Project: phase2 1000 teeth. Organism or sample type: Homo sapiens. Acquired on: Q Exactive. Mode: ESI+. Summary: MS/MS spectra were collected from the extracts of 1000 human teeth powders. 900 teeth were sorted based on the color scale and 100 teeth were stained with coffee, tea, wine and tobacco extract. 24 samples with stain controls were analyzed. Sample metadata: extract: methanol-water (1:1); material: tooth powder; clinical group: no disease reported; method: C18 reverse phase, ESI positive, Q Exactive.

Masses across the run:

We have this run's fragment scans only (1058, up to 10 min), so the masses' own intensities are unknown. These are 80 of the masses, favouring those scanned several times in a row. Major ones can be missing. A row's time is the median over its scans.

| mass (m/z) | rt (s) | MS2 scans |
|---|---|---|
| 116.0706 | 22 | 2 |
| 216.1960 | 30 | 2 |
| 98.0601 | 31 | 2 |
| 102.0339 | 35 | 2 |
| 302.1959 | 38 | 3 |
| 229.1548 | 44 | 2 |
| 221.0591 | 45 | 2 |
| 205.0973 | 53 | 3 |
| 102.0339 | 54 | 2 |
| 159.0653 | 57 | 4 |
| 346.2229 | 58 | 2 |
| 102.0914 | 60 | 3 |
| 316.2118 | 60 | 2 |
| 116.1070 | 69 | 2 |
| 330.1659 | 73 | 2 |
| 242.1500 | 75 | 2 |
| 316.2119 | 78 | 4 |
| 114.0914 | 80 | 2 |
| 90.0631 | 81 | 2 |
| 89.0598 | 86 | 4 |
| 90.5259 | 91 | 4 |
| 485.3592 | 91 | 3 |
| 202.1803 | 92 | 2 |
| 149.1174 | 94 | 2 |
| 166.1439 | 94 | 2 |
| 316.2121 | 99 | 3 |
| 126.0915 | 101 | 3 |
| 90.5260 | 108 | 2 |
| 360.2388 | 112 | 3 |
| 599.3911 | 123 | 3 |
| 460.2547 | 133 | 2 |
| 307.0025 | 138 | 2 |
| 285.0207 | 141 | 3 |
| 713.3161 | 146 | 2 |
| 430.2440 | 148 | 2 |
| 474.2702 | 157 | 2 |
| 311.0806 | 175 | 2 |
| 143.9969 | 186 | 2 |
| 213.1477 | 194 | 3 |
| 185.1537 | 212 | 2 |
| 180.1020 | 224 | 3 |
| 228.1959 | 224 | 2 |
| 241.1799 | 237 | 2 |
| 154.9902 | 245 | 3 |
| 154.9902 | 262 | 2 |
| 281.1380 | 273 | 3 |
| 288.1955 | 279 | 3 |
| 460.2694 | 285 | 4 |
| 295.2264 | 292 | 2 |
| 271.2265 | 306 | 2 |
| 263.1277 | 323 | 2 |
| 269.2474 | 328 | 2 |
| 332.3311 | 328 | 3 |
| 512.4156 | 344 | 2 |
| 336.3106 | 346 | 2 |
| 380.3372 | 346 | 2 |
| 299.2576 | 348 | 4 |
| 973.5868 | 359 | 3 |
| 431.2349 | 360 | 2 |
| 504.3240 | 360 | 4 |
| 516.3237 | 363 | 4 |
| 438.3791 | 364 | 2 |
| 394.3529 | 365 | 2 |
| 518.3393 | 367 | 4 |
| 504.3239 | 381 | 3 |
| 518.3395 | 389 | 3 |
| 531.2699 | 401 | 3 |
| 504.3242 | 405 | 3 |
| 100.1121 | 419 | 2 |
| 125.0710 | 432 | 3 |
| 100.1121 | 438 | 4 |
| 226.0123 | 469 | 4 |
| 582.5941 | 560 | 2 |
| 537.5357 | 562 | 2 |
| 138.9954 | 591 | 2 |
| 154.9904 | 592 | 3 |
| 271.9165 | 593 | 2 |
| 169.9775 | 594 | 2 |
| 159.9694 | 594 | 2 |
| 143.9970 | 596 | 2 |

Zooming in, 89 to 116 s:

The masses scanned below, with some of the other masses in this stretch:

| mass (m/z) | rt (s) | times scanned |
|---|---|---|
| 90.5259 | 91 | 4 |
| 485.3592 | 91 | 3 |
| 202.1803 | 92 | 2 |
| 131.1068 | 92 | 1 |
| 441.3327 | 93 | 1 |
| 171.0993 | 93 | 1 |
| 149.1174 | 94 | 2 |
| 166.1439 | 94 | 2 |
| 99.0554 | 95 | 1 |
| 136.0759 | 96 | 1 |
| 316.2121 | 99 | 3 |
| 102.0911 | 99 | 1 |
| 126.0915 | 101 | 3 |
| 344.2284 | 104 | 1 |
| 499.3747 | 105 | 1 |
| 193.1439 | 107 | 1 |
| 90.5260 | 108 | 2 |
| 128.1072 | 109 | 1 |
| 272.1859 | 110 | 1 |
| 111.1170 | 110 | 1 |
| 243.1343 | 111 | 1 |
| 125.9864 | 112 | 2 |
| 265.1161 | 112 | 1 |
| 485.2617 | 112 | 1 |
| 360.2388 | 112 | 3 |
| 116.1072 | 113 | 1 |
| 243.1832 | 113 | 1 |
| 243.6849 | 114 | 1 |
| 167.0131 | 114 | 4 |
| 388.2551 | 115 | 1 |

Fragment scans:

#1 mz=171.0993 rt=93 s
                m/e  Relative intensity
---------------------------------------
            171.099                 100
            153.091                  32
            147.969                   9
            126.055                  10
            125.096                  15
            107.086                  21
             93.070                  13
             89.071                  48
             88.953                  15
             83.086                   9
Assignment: By mass alone: 126.055 C6H8NO2+.

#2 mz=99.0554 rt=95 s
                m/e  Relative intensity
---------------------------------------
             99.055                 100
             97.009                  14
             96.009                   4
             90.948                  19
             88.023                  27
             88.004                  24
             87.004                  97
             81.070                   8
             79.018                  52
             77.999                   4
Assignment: The ion is C4H7N2O+. This scan alone may not settle the call. Some main peaks are unassigned, so the spectrum may be mixed.

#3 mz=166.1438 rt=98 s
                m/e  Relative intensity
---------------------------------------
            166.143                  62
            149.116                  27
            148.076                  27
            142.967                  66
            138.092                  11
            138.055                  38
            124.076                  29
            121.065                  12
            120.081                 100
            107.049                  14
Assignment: Neutral losses: NH3 to 149.116. Tentative composition C7H20NO3+. This scan alone may not settle the call.

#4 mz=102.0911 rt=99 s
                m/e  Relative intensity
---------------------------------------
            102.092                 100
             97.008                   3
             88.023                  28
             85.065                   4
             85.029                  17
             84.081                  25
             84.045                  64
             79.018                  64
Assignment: Neutral losses: H2O to 84.081. Assigned ions: 85.065 C5H9O+, 84.081 C5H10N+. The ion is C5H12NO+.

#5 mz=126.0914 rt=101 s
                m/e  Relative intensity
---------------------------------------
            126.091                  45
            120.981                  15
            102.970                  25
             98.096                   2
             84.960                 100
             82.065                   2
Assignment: The ion is C7H12NO+. This scan alone may not settle the call. Some main peaks are unassigned, so the spectrum may be mixed.

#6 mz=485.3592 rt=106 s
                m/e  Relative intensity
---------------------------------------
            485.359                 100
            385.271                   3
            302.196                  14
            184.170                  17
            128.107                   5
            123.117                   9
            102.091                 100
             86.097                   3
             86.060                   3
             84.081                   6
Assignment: [M+H]+ of C26H48N2O6, probably CC1(C)CC(OC(=O)CCC(=O)OC2CC(C)(C)N(CCO)C(C)(C)C2)CC(C)(C)N1CCO. Class: Piperidines.
Possible structures for C26H48N2O6 [M+H]+ (probability):
- CC1(C)CC(OC(=O)CCC(=O)OC2CC(C)(C)N(CCO)C(C)(C)C2)CC(C)(C)N1CCO, p=0.71
- CCON1C(C)(C)CC(OC(=O)CCC(=O)OC2CC(C)(C)N(OCC)C(C)(C)C2)CC1(C)C, p=0.04
- something else, p=0.25

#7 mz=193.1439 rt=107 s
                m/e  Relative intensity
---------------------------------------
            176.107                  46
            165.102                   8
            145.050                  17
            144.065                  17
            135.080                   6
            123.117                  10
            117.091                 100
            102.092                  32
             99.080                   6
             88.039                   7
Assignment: The ion is C9H21O4+. This scan alone may not settle the call.

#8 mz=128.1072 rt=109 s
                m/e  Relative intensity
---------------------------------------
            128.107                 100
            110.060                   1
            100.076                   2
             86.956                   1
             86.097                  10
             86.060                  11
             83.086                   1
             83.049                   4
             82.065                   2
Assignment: Neutral losses: C2H4 to 100.076, C2H2O to 86.097, C3H6 to 86.060, C2H7N to 83.049. C7H14NO+; most likely C7H13NO as [M+H]+. No structure assigned.

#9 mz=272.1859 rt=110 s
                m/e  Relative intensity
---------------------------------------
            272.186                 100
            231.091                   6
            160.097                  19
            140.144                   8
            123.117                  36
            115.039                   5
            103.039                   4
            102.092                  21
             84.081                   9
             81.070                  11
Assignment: Neutral losses: C5H8O4 to 140.144. C14H26NO4+; most likely C14H25NO4 as [M+H]+. No structure assigned.
Possible structures for C14H25NO4 [M+H]+ (probability):
- CC1(C)CC(OC(=O)CCCC(=O)O)CC(C)(C)N1, p=0.34
- COC(=O)CCC(=O)OC1CC(C)(C)NC(C)(C)C1, p=0.12
- something else, p=0.54

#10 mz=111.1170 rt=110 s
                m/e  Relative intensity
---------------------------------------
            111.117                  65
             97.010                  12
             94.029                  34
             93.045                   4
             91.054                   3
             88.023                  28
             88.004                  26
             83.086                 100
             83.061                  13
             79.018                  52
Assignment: Neutral losses: C2H4 to 83.086. The ion is C8H15+. This scan alone may not settle the call.

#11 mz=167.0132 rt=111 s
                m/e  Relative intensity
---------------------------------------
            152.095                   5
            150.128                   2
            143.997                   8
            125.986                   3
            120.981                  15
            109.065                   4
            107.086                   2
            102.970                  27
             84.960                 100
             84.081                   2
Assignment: Reads as inorganic or metal-containing ion.

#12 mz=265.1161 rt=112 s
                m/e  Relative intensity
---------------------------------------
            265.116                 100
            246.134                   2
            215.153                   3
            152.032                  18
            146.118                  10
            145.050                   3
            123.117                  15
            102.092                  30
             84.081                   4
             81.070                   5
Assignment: Fragment formulas: 152.032 C5H7NNaO3+, 146.118 C7H16NO2+, 123.117 C9H15+, 102.092 C5H12NO+, 84.081 C5H10N+, 81.070 C6H9+. C11H18N2NaO4+; most likely C11H18N2O4 as [M+Na]+. No structure assigned.
Possible structures for C11H18N2O4 [M+Na]+ (probability):
- Pyroglutamylleucine, CC(C)CC(NC(=O)C1CCC(=O)N1)C(=O)O, p=0.10
- CC(C)CC1NC(=O)C(CCC(=O)O)NC1=O, p=0.07
- PyroglutamylIsoleucine, CCC(C)C(NC(=O)C1CCC(=O)N1)C(=O)O, p=0.05
- something else, p=0.78

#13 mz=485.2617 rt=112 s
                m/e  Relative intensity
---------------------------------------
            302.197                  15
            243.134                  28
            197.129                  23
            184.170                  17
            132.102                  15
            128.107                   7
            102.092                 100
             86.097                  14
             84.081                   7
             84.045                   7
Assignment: Comes out with scan 12, and the two masses fit one molecule, C11H18N2O4, as [M+Na]+ there and [2M+H]+ here. So this ion is probably C22H37N4O8+.

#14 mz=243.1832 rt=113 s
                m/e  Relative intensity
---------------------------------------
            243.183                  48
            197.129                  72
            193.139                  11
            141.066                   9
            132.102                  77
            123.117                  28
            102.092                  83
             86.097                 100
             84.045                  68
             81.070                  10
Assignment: By mass alone: 132.102 C6H14NO2+, 123.117 C9H15+, 102.092 C5H12NO+, 86.097 C5H12N+, 84.045 C4H6NO+. Possible markers: 86.097 (leucine or isoleucine immonium), 84.045 (glutamate or glutamine fragment).

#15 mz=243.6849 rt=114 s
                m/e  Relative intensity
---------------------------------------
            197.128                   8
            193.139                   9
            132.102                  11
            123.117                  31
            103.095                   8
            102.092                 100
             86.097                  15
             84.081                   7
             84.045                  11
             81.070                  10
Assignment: No confident match or formula.

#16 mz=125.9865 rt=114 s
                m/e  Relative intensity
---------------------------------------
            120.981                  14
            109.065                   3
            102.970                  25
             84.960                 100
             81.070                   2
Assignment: Reads as calcium adduct ion (CaC3H4NO2+).

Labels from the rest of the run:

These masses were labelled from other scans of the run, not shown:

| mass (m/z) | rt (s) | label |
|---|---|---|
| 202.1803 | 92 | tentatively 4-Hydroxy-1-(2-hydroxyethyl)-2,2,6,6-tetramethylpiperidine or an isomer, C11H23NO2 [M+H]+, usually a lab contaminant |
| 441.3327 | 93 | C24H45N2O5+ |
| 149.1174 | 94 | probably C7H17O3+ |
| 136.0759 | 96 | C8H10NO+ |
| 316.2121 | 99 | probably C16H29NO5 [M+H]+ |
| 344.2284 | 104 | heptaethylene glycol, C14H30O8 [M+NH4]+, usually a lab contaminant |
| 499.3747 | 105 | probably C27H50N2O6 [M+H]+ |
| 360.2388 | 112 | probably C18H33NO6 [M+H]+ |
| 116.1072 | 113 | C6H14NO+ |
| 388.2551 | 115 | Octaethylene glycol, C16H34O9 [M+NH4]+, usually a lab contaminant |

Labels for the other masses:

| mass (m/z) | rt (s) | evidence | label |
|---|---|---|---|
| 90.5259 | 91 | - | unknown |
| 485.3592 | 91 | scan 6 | likely CC1(C)CC(OC(=O)CCC(=O)OC2CC(C)(C)N(CCO)C(C)(C)C2)CC(C)(C)N1CCO, C26H48N2O6 [M+H]+, usually a lab contaminant |
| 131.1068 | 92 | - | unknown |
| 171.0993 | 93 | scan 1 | unknown |
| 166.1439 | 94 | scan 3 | tentatively C7H20NO3+ |
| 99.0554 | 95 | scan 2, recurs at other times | probably C4H7N2O+ (the spectrum may be mixed) (perhaps background, or a peak's tail) |
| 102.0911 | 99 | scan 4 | probably C5H12NO+ |
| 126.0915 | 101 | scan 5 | probably C7H12NO+ (the spectrum may be mixed) |
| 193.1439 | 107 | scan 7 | probably C9H21O4+ |
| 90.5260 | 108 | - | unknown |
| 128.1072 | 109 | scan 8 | probably C7H13NO [M+H]+ |
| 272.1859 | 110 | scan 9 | probably C14H25NO4 [M+H]+ |
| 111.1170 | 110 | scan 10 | probably C8H15+ |
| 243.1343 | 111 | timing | probably [M+H]+ of the molecule that gives 265.1161 (C11H18N2O4) |
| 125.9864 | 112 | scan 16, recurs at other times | probably a calcium adduct ion (perhaps background, or a peak's tail) |
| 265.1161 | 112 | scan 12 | probably C11H18N2O4 [M+Na]+ |
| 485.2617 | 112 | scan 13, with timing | probably [2M+H]+ of the molecule that gives 265.1161 (C11H18N2O4) |
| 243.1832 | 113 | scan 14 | unknown |
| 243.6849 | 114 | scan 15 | unknown |
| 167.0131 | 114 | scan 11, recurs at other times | probably an inorganic or metal-containing ion (perhaps background, or a peak's tail) |

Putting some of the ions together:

- At 112 s, 3 masses probably come from one molecule, C11H18N2O4: 265.1161 [M+Na]+, 243.1343 [M+H]+ and 485.2617 [2M+H]+.